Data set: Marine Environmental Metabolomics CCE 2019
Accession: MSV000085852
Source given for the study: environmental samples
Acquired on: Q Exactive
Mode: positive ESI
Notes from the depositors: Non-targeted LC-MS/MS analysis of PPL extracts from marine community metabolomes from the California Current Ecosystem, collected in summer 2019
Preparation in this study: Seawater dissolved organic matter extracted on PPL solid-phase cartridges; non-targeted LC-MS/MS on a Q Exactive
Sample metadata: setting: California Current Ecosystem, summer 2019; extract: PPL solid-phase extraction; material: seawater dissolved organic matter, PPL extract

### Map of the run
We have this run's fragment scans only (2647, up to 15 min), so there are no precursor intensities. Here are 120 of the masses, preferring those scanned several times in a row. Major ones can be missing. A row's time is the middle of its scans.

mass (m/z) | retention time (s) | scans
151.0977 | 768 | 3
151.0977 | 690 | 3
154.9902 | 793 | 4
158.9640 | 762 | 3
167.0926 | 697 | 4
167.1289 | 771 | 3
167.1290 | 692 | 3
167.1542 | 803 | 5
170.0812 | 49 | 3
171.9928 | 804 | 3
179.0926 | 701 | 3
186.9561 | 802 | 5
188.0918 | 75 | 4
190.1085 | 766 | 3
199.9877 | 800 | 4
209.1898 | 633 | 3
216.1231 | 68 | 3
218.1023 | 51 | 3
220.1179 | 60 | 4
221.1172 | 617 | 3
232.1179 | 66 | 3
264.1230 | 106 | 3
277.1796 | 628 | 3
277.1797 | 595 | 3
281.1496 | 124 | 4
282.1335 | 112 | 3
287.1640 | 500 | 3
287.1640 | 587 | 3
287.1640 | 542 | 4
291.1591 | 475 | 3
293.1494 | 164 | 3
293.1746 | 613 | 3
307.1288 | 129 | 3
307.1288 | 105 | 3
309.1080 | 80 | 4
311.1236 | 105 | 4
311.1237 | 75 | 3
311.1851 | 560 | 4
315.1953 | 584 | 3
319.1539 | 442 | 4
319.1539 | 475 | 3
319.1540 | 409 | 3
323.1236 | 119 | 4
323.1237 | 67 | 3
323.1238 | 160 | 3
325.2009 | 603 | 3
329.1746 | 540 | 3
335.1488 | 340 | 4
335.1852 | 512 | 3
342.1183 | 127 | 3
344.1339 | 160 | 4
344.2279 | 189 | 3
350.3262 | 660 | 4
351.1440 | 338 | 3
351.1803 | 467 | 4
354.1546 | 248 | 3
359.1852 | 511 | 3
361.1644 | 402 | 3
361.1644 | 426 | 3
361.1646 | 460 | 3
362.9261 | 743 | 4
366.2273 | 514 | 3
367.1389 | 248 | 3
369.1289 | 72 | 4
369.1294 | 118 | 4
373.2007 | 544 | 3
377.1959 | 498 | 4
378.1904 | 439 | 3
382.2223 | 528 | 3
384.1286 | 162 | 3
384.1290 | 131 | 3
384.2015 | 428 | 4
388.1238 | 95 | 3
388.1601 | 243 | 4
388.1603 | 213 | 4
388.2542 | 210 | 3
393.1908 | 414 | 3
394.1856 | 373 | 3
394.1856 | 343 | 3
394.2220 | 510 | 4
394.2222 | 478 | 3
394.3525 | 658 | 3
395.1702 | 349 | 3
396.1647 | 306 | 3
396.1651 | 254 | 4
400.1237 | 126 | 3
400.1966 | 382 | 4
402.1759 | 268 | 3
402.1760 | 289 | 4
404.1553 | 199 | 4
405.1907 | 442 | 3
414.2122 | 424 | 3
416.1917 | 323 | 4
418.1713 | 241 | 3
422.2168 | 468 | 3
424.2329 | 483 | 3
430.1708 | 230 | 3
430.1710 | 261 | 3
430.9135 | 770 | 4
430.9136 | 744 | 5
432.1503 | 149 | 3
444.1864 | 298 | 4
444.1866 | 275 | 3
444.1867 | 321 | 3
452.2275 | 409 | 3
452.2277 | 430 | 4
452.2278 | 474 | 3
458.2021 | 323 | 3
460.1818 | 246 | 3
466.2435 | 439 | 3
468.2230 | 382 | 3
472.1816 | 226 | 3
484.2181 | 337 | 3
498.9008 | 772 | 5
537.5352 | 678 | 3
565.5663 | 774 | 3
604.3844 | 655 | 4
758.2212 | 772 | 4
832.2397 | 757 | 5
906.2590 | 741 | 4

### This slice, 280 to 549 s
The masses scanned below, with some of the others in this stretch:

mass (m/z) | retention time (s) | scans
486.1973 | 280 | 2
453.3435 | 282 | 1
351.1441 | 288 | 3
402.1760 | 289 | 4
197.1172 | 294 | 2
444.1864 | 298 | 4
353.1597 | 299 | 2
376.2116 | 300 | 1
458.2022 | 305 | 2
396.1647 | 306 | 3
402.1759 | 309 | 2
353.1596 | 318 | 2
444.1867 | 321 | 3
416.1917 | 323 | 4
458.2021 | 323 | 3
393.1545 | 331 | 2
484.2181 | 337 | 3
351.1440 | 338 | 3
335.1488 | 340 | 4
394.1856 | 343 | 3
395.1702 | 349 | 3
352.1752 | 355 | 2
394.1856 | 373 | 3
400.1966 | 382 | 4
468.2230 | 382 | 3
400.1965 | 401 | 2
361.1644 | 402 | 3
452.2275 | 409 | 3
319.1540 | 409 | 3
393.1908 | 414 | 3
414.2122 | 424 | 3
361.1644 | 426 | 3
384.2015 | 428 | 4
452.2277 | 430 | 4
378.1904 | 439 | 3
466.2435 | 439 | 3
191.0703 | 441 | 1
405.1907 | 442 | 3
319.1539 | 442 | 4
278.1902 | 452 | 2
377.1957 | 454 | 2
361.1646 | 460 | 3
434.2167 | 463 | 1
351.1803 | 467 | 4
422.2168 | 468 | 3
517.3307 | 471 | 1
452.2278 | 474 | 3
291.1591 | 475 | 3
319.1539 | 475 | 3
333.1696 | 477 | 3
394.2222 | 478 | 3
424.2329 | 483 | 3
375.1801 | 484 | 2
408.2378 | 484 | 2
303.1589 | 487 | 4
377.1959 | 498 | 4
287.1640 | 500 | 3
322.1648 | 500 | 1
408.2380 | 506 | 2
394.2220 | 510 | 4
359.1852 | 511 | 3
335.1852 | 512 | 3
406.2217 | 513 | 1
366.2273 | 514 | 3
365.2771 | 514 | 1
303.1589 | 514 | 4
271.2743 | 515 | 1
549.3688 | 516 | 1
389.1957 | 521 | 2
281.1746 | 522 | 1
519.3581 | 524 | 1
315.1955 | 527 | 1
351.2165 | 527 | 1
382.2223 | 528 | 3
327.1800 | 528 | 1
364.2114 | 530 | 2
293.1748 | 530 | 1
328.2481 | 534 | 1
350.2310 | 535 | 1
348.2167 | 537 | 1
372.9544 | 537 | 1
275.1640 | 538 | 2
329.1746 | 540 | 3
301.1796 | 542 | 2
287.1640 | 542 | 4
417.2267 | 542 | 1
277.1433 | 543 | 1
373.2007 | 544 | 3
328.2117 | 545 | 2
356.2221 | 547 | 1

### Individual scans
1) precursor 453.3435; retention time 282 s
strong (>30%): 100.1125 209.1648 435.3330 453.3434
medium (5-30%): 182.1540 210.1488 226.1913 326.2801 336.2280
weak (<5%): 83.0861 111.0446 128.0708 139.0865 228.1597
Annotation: The ion is C24H45N4O4+. Likely class: Lactams.
Peak formulas, by exact mass:
m/z 83.0861 C6H11+
m/z 100.1125 C6H14N+
m/z 111.0446 C6H7O2+
m/z 128.0708 C6H10NO2+
m/z 139.0865 C7H11N2O+
m/z 182.1540 C11H20NO+
m/z 209.1648 C12H21N2O+
m/z 210.1488 C12H20NO2+
m/z 226.1913 C12H24N3O+
m/z 228.1597 C12H22NO3+
m/z 326.2801 C18H36N3O2+
m/z 336.2280 C18H30N3O3+
m/z 435.3330 C24H43N4O3+ loss of H2O
m/z 453.3434 C24H45N4O4+ (precursor)

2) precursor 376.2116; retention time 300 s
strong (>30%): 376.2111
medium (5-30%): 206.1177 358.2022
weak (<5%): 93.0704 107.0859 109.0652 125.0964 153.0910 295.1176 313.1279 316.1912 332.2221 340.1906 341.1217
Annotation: Likely formula C21H29NO5 ([M+H]+, ion C21H30NO5+).
Peak formulas, by exact mass:
m/z 93.0704 C7H9+
m/z 107.0859 C8H11+
m/z 109.0652 C7H9O+
m/z 125.0964 C8H13O+
m/z 153.0910 C9H13O2+
m/z 206.1177 C12H16NO2+
m/z 316.1912 C19H26NO3+ loss of C2H4O2
m/z 332.2221 C20H30NO3+ loss of CO2
m/z 340.1906 C21H26NO3+ loss of 2 H2O
m/z 358.2022 C21H28NO4+ loss of H2O
m/z 376.2111 C21H30NO5+ (precursor)

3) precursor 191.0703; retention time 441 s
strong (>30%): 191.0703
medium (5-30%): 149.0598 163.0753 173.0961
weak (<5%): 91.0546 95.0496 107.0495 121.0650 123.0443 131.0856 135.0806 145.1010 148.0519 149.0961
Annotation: The ion is C11H11O3+.
Peak formulas, by exact mass:
m/z 91.0546 C7H7+
m/z 95.0496 C6H7O+ loss of C5H4O2
m/z 107.0495 C7H7O+ loss of C4H4O2
m/z 121.0650 C8H9O+ loss of C3H2O2
m/z 123.0443 C7H7O2+ loss of C4H4O
m/z 135.0806 C9H11O+ loss of C2O2
m/z 148.0519 C9H8O2+•
m/z 149.0598 C9H9O2+ loss of C2H2O
m/z 163.0753 C10H11O2+ loss of CO
m/z 191.0703 C11H11O3+ (precursor)

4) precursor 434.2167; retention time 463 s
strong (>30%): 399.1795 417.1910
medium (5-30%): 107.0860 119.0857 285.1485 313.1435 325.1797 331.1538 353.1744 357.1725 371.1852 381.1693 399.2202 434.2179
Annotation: Likely formula C23H28O7 ([M+NH4]+, ion C23H32NO7+).
Peak formulas, by exact mass:
m/z 107.0860 C8H11+
m/z 119.0857 C9H11+
m/z 285.1485 C18H21O3+
m/z 313.1435 C19H21O4+
m/z 325.1797 C21H25O3+
m/z 331.1538 C19H23O5+
m/z 371.1852 C22H27O5+ loss of CH5NO2
m/z 417.1910 C23H29O7+ loss of NH3
m/z 434.2179 C23H32NO7+ (precursor)

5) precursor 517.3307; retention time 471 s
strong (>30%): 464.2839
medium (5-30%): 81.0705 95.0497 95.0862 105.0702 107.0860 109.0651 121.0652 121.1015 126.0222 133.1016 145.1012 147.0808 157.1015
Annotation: Likely formula C26H45NO6S ([M+NH4]+, ion C26H49N2O6S+). Likely class: Steroids and steroid derivatives.
Peak formulas, by exact mass:
m/z 81.0705 C6H9+
m/z 95.0497 C6H7O+
m/z 95.0862 C7H11+
m/z 105.0702 C8H9+
m/z 107.0860 C8H11+
m/z 109.0651 C7H9O+
m/z 121.0652 C8H9O+
m/z 121.1015 C9H13+
m/z 126.0222 C2H8NO3S+
m/z 133.1016 C10H13+
m/z 147.0808 C10H11O+
m/z 464.2839 C26H42NO4S+ loss of 2 H2O + NH3

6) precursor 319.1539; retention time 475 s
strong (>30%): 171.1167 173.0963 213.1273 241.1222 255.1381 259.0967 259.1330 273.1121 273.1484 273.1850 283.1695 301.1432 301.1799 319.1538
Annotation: The ion is C18H23O5+.
Peak formulas, by exact mass:
m/z 171.1167 C13H15+
m/z 213.1273 C15H17O+
m/z 241.1222 C16H17O2+ loss of C2H6O3
m/z 255.1381 C17H19O2+ loss of CH2O2 + H2O
m/z 259.0967 C15H15O4+ loss of C3H8O
m/z 259.1330 C16H19O3+ loss of C2H4O2
m/z 273.1121 C16H17O4+ loss of C2H6O
m/z 273.1484 C17H21O3+ loss of CH2O2
m/z 301.1432 C18H21O4+ loss of H2O
m/z 319.1538 C18H23O5+ (precursor)

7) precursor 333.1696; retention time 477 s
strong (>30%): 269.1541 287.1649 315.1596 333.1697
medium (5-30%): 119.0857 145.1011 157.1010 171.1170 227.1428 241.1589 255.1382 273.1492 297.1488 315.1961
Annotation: The ion is C19H25O5+.
Peak formulas, by exact mass:
m/z 119.0857 C9H11+
m/z 171.1170 C13H15+
m/z 227.1428 C16H19O+
m/z 241.1589 C17H21O+ loss of C2H4O4
m/z 255.1382 C17H19O2+ loss of C2H6O3
m/z 269.1541 C18H21O2+ loss of CH2O2 + H2O
m/z 273.1492 C17H21O3+ loss of C2H4O2
m/z 287.1649 C18H23O3+ loss of CH2O2
m/z 297.1488 C19H21O3+ loss of 2 H2O
m/z 315.1596 C19H23O4+ loss of H2O
m/z 333.1697 C19H25O5+ (precursor)

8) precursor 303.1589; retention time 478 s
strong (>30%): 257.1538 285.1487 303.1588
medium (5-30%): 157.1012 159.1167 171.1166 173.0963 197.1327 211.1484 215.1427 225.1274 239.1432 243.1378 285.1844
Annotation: The ion is C18H23O4+.
Peak formulas, by exact mass:
m/z 159.1167 C12H15+
m/z 171.1166 C13H15+
m/z 197.1327 C15H17+
m/z 211.1484 C16H19+ loss of C2H4O4
m/z 215.1427 C15H19O+ loss of C3H4O3
m/z 225.1274 C16H17O+ loss of C2H6O3
m/z 239.1432 C17H19O+ loss of CH2O2 + H2O
m/z 243.1378 C16H19O2+ loss of C2H4O2
m/z 257.1538 C17H21O2+ loss of CH2O2
m/z 285.1487 C18H21O3+ loss of H2O
m/z 303.1588 C18H23O4+ (precursor)

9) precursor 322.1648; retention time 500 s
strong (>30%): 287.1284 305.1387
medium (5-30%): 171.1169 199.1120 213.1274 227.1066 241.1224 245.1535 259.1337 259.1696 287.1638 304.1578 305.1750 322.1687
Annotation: The ion is C17H24NO5+.
Peak formulas, by exact mass:
m/z 171.1169 C13H15+
m/z 199.1120 C14H15O+
m/z 213.1274 C15H17O+
m/z 227.1066 C15H15O2+
m/z 241.1224 C16H17O2+
m/z 245.1535 C16H21O2+ loss of CH3NO3
m/z 259.1337 C16H19O3+ loss of CH5NO2
m/z 287.1284 C17H19O4+ loss of H2O + NH3
m/z 305.1387 C17H21O5+ loss of NH3
m/z 322.1687 C17H24NO5+ (precursor)

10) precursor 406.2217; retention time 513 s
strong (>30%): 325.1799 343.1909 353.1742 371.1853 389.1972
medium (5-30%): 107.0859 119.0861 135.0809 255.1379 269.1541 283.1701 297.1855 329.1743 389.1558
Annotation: Likely formula C22H28O6 ([M+NH4]+, ion C22H32NO6+).
Peak formulas, by exact mass:
m/z 107.0859 C8H11+
m/z 119.0861 C9H11+
m/z 135.0809 C9H11O+
m/z 255.1379 C17H19O2+
m/z 269.1541 C18H21O2+
m/z 283.1701 C19H23O2+
m/z 297.1855 C20H25O2+
m/z 325.1799 C21H25O3+
m/z 343.1909 C21H27O4+ loss of CH5NO2
m/z 371.1853 C22H27O5+ loss of H2O + NH3
m/z 389.1972 C22H29O6+ loss of NH3

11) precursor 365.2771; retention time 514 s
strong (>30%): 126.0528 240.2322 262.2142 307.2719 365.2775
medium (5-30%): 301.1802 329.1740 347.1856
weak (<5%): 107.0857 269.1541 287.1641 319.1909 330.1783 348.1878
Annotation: [M+Na]+ of C19H38N2O3; probably Lauramidopropyl betaine, CCCCCCCCCCCC(=O)NCCC[N+](C)(C)CC(=O)[O-] or a near isomer. Likely class: Carboxylic acids and derivatives.
Peak formulas, by exact mass:
m/z 107.0857 C8H11+
m/z 126.0528 C4H9NNaO2+
m/z 240.2322 C15H30NO+
m/z 262.2142 C15H29NNaO+
m/z 307.2719 C17H36N2NaO+ loss of C2H2O2
m/z 365.2775 C19H38N2NaO3+ (precursor)

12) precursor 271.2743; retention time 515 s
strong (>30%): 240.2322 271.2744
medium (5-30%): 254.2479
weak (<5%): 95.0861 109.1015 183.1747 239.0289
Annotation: Tentatively N-[3-(methylamino)propyl]dodecanamide, CCCCCCCCCCCC(=O)NCCCNC or a related isomer (C16H34N2O, [M+H]+).
Peak formulas, by exact mass:
m/z 240.2322 C15H30NO+ loss of CH5N
m/z 254.2479 C16H32NO+ loss of NH3
m/z 271.2744 C16H35N2O+ (precursor)

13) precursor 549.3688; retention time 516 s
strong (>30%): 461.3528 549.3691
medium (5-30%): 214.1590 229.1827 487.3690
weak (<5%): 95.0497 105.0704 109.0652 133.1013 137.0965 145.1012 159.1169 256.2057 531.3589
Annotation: Tentative formulas, best first: C34H49N2O4+ 0.86. If C34H49N2O4+: fragment formulas: 531.3589 C34H47N2O3+, 487.3690 C33H47N2O+, 461.3528 C31H45N2O+, 256.2057 C18H26N+, 214.1590 C15H20N+.

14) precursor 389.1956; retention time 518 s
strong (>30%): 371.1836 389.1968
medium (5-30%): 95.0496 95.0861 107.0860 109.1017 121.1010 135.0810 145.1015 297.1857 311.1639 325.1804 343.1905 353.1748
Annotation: Likely formula C22H28O6 ([M+H]+, ion C22H29O6+).
Chance of each structure for C22H28O6 [M+H]+:
Quassin, COC1=CC(C)C2CC3OC(=O)CC4C(C)=C(OC)C(=O)C(C2(C)C1=O)C34C, p=0.29
COC1=CC(C)C2CC3OC(=O)C=C4C(C)C5OCOC5C(C43C)C2(C)C1=O, p=0.06
CC1=CC23C(=O)C(C=C(CO)C(O)C24OC(=O)COC14)C1C(CC3C)C1(C)C, p=0.05
none of these, p=0.60
Peak formulas, by exact mass:
m/z 95.0496 C6H7O+
m/z 95.0861 C7H11+
m/z 107.0860 C8H11+
m/z 109.1017 C8H13+
m/z 121.1010 C9H13+
m/z 135.0810 C9H11O+
m/z 297.1857 C20H25O2+ loss of C2H4O4
m/z 325.1804 C21H25O3+ loss of CH2O2 + H2O
m/z 343.1905 C21H27O4+ loss of CH2O2
m/z 353.1748 C22H25O4+ loss of 2 H2O
m/z 389.1968 C22H29O6+ (precursor)

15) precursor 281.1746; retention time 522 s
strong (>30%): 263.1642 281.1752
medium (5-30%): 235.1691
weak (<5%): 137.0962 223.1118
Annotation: Likely formula C16H24O4 ([M+H]+, ion C16H25O4+).
Peak formulas, by exact mass:
m/z 235.1691 C15H23O2+ loss of CH2O2
m/z 263.1642 C16H23O3+ loss of H2O
m/z 281.1752 C16H25O4+ (precursor)

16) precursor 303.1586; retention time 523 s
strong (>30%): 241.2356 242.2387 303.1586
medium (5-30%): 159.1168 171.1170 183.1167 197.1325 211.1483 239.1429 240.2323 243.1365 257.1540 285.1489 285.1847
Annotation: The ion is C18H23O4+.

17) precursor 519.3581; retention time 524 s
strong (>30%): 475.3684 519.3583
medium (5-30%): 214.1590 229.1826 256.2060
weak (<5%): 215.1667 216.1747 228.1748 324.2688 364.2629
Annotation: Likely formula C33H46N2O3 ([M+H]+, ion C33H47N2O3+).
Peak formulas, by exact mass:
m/z 214.1590 C15H20N+
m/z 229.1826 C16H23N+•
m/z 256.2060 C18H26N+
m/z 324.2688 C23H34N+
m/z 475.3684 C32H47N2O+ loss of CO2
m/z 519.3583 C33H47N2O3+ (precursor)

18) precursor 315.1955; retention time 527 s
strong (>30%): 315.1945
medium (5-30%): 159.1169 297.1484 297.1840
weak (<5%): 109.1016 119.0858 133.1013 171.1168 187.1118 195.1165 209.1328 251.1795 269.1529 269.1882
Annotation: The ion is C20H27O3+.
Peak formulas, by exact mass:
m/z 109.1016 C8H13+
m/z 119.0858 C9H11+
m/z 133.1013 C10H13+
m/z 159.1169 C12H15+
m/z 171.1168 C13H15+
m/z 187.1118 C13H15O+
m/z 195.1165 C15H15+
m/z 209.1328 C16H17+
m/z 251.1795 C19H23+ loss of CH2O2 + H2O
m/z 315.1945 C20H27O3+ (precursor)

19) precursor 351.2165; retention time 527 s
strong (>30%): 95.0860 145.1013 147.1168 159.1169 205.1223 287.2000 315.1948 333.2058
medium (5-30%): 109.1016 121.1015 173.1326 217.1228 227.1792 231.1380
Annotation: Likely formula C20H30O5 ([M+H]+, ion C20H31O5+).
Peak formulas, by exact mass:
m/z 95.0860 C7H11+
m/z 109.1016 C8H13+
m/z 121.1015 C9H13+
m/z 147.1168 C11H15+
m/z 159.1169 C12H15+
m/z 173.1326 C13H17+
m/z 205.1223 C13H17O2+
m/z 217.1228 C14H17O2+
m/z 227.1792 C17H23+
m/z 231.1380 C15H19O2+
m/z 333.2058 C20H29O4+ loss of H2O

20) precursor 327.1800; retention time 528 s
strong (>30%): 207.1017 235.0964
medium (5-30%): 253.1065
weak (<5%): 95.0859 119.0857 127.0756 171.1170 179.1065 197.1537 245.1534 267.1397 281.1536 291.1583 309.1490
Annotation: Likely formula C17H26O6 ([M+H]+, ion C17H27O6+).
Peak formulas, by exact mass:
m/z 179.1065 C11H15O2+
m/z 197.1537 C12H21O2+
m/z 207.1017 C12H15O3+

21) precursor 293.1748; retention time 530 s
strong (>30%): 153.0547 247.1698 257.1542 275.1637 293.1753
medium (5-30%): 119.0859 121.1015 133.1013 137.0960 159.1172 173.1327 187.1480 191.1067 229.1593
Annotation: The ion is C17H25O4+.
Peak formulas, by exact mass:
m/z 119.0859 C9H11+
m/z 121.1015 C9H13+
m/z 133.1013 C10H13+
m/z 137.0960 C9H13O+
m/z 153.0547 C8H9O3+
m/z 159.1172 C12H15+
m/z 173.1327 C13H17+
m/z 187.1480 C14H19+
m/z 191.1067 C12H15O2+
m/z 229.1593 C16H21O+ loss of CH2O2 + H2O
m/z 247.1698 C16H23O2+ loss of CH2O2
m/z 257.1542 C17H21O2+ loss of 2 H2O
m/z 293.1753 C17H25O4+ (precursor)

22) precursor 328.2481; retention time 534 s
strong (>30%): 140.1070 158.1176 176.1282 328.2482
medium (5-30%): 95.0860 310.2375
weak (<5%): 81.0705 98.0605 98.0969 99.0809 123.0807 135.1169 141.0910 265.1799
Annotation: Level 3: C18H33NO4 | [M+H]+ | CC(C)CC1NC(=O)CCCCCCCC(C)OC(=O)CC1O or isomer.
Peak formulas, by exact mass:
m/z 123.0807 C8H11O+
m/z 135.1169 C10H15+
m/z 140.1070 C8H14NO+
m/z 158.1176 C8H16NO2+
m/z 176.1282 C8H18NO3+
m/z 310.2375 C18H32NO3+ loss of H2O
m/z 328.2482 C18H34NO4+ (precursor)

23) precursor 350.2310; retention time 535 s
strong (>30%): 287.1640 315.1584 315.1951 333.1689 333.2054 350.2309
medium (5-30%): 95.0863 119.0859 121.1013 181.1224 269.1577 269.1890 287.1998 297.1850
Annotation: Comes out with scan 22, and together they fit one molecule, C18H33NO4, as [M+H]+ there and [M+Na]+ here. So this ion is probably C18H33NNaO4+.

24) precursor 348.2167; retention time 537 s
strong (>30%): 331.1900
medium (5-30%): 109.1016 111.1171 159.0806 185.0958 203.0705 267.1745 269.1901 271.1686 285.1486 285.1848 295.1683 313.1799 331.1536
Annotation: Likely formula C20H26O4 ([M+NH4]+, ion C20H30NO4+).

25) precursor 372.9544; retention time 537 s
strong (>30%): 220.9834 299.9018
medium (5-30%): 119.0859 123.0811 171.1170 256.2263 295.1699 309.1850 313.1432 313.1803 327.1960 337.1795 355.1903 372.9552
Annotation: By mass alone: 171.1170 C13H15+, 123.0811 C8H11O+, 119.0859 C9H11+.

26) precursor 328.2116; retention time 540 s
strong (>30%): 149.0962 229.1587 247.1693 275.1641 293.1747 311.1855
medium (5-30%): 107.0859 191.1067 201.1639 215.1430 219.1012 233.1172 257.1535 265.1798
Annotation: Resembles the [M+NH4]+ spectrum of Isolactarorufin (CC1(C)CC2C(C1)C(C)(O)C13CC1(COC3=O)C2O, m/z 284.1856); the precursor differs by +C2H4O. Likely C17H26O5, observed as [M+NH4]+. The link is tentative.
Peak formulas, by exact mass:
m/z 107.0859 C8H11+
m/z 149.0962 C10H13O+
m/z 215.1430 C15H19O+
m/z 229.1587 C16H21O+
m/z 247.1693 C16H23O2+
m/z 257.1535 C17H21O2+
m/z 265.1798 C16H25O3+ loss of CH5NO2
m/z 275.1641 C17H23O3+ loss of 2 H2O + NH3
m/z 293.1747 C17H25O4+ loss of H2O + NH3
m/z 311.1855 C17H27O5+ loss of NH3

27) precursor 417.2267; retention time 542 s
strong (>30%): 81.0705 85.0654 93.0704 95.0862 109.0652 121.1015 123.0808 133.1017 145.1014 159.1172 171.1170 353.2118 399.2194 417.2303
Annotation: Likely formula C24H32O6 ([M+H]+, ion C24H33O6+).
Chance of each structure for C24H32O6 [M+H]+:
Terreustoxin H, C=C1CC2C3(C)CCC(=O)C(C)(C)C3C(O)C(=O)C2(C)C2C(=O)OC(C)C(=O)C12C, p=0.19
Okilactomycin, C=C1C(=O)C2(C)C(=O)OC34CC(C)C(C(=O)O)=CC3CCCC(C)CC(C)C1OC24, p=0.08
Bufarenogin, CC12CCC(O)CC1CCC1C2C(=O)C(O)C2(C)C(c3ccc(=O)oc3)CCC12O, p=0.08
Atranone C, CC1=CCC2=C(C(C)C)CC(=O)OC2(C)CCC(C)=C2OC(=O)C3C2C1OC3(C)O, p=0.04
none of these, p=0.61
Peak formulas, by exact mass:
m/z 81.0705 C6H9+
m/z 85.0654 C5H9O+
m/z 93.0704 C7H9+
m/z 95.0862 C7H11+
m/z 109.0652 C7H9O+
m/z 121.1015 C9H13+
m/z 123.0808 C8H11O+
m/z 133.1017 C10H13+
m/z 159.1172 C12H15+
m/z 171.1170 C13H15+
m/z 353.2118 C23H29O3+ loss of CH2O2 + H2O
m/z 417.2303 C24H33O6+ (precursor)

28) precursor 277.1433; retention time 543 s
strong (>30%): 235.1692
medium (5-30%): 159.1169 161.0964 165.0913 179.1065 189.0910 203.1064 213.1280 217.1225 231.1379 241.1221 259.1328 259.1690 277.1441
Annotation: The ion is C16H21O4+.

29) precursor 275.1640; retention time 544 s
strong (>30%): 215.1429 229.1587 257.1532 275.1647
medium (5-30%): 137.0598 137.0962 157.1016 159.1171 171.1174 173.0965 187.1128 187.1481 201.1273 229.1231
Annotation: The ion is C17H23O3+.
Peak formulas, by exact mass:
m/z 137.0598 C8H9O2+
m/z 137.0962 C9H13O+
m/z 159.1171 C12H15+
m/z 171.1174 C13H15+
m/z 187.1128 C13H15O+ loss of C4H8O2
m/z 187.1481 C14H19+ loss of C3H4O3
m/z 201.1273 C14H17O+ loss of C3H6O2
m/z 215.1429 C15H19O+ loss of C2H4O2
m/z 229.1231 C15H17O2+ loss of C2H6O
m/z 229.1587 C16H21O+ loss of CH2O2
m/z 275.1647 C17H23O3+ (precursor)

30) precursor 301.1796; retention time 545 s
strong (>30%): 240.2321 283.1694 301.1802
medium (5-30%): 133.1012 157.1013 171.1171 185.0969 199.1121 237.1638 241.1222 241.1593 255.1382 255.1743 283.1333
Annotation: The ion is C19H25O3+.
Peak formulas, by exact mass:
m/z 133.1012 C10H13+
m/z 171.1171 C13H15+
m/z 185.0969 C13H13O+
m/z 199.1121 C14H15O+
m/z 237.1638 C18H21+ loss of CH2O2 + H2O
m/z 241.1222 C16H17O2+ loss of C3H8O
m/z 241.1593 C17H21O+ loss of C2H4O2
m/z 255.1382 C17H19O2+ loss of C2H6O
m/z 255.1743 C18H23O+ loss of CH2O2
m/z 283.1694 C19H23O2+ loss of H2O
m/z 301.1802 C19H25O3+ (precursor)

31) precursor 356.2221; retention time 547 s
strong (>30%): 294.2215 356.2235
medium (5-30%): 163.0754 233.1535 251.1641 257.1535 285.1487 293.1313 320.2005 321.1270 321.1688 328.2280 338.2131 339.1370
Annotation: The ion is C22H30NO3+.
Peak formulas, by exact mass:
m/z 163.0754 C10H11O2+
m/z 233.1535 C15H21O2+
m/z 251.1641 C15H23O3+
m/z 257.1535 C17H21O2+ loss of C5H9NO
m/z 285.1487 C18H21O3+ loss of C4H9N
m/z 294.2215 C21H28N+ loss of CH2O3
m/z 328.2280 C21H30NO2+ loss of CO
m/z 338.2131 C22H28NO2+ loss of H2O
m/z 356.2235 C22H30NO3+ (precursor)

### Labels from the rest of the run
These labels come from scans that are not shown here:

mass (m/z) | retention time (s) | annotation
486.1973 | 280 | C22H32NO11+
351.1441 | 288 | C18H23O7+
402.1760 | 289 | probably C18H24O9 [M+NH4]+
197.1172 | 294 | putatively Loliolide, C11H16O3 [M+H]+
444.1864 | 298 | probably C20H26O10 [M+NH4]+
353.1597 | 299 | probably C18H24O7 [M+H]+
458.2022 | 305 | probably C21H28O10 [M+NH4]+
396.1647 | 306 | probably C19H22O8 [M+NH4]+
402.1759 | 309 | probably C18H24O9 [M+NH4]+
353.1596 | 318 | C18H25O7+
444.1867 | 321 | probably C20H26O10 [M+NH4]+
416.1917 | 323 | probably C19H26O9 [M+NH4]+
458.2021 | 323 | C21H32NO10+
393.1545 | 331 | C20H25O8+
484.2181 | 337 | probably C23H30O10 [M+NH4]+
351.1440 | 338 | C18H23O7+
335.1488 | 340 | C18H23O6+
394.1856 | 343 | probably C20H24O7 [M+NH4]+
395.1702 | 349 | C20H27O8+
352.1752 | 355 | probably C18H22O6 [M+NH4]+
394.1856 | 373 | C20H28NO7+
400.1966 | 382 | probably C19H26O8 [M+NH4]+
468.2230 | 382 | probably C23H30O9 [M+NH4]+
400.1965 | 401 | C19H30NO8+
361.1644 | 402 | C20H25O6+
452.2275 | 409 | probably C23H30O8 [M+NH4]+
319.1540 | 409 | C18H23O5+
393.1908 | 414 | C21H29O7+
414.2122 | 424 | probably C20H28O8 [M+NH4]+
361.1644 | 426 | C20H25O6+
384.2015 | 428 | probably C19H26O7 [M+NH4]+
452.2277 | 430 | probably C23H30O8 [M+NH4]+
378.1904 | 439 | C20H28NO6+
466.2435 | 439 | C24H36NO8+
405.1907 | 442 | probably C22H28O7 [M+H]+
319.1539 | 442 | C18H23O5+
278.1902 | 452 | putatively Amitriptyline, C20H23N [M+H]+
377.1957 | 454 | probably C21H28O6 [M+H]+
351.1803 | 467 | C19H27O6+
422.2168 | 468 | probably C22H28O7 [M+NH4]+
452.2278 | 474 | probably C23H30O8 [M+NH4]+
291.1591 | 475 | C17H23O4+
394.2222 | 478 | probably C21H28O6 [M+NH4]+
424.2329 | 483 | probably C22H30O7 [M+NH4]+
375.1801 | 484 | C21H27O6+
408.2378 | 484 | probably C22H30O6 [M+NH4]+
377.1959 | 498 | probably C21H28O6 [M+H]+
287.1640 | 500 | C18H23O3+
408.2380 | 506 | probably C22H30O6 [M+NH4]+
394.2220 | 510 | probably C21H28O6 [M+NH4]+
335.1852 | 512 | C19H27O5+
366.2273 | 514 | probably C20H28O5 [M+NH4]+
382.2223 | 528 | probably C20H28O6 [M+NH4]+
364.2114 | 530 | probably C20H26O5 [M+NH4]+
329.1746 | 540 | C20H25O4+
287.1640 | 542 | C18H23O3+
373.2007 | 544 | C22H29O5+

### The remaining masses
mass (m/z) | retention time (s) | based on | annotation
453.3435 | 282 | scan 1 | C24H45N4O4+
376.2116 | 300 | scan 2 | probably C21H29NO5 [M+H]+
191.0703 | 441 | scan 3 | C11H11O3+
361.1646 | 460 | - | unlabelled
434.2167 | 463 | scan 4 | probably C23H28O7 [M+NH4]+
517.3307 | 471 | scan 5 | probably C26H45NO6S [M+NH4]+
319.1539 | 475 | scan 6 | C18H23O5+
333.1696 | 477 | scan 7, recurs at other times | C19H25O5+ (perhaps background, or a peak's tail)
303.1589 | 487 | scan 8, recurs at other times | C18H23O4+ (perhaps background, or a peak's tail)
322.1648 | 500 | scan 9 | C17H24NO5+
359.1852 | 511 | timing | probably [M+H-H2O]+ of the molecule that gives 394.2220 (C21H28O6)
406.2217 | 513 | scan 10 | probably C22H28O6 [M+NH4]+
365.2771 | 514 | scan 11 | likely Lauramidopropyl betaine or an isomer, C19H38N2O3 [M+Na]+, usually a lab contaminant
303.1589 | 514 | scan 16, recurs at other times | probably C18H23O4+ (perhaps background, or a peak's tail)
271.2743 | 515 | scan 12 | tentatively N-[3-(methylamino)propyl]dodecanamide or an isomer, C16H34N2O [M+H]+, usually a lab contaminant
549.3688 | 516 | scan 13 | unlabelled
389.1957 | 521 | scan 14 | probably C22H28O6 [M+H]+
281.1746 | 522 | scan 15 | probably C16H24O4 [M+H]+
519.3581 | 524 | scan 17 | probably C33H46N2O3 [M+H]+
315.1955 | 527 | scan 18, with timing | probably [M+H-2H2O]+ of the molecule that gives 351.2165 (C20H30O5)
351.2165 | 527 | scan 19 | probably C20H30O5 [M+H]+
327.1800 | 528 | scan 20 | probably C17H26O6 [M+H]+
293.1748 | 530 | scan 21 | C17H25O4+
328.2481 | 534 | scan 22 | tentatively CC(C)CC1NC(=O)CCCCCCCC(C)OC(=O)CC1O or an isomer, C18H33NO4 [M+H]+
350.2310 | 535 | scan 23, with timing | probably [M+Na]+ of the molecule that gives 328.2481 (tentatively CC(C)CC1NC(=O)CCCCCCCC(C)OC(=O)CC1O or an isomer)
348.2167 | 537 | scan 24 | probably C20H26O4 [M+NH4]+
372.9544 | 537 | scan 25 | unlabelled
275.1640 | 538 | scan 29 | C17H23O3+
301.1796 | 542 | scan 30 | C19H25O3+
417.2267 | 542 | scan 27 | probably C24H32O6 [M+H]+
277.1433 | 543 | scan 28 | probably C16H21O4+
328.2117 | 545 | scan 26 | probably C17H26O5 [M+NH4]+
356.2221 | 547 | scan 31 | C22H30NO3+

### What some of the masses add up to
- At 510 s, 2 masses probably come from one molecule, C21H28O6: 394.2220 [M+NH4]+ and 359.1852 [M+H-H2O]+.
- At 527 s, 2 masses probably come from one molecule, C20H30O5: 351.2165 [M+H]+ and 315.1955 [M+H-2H2O]+.
- At 534 s, 2 masses probably come from one molecule, tentatively CC(C)CC1NC(=O)CCCCCCCC(C)OC(=O)CC1O or an isomer (C18H33NO4): 328.2481 [M+H]+ and 350.2310 [M+Na]+.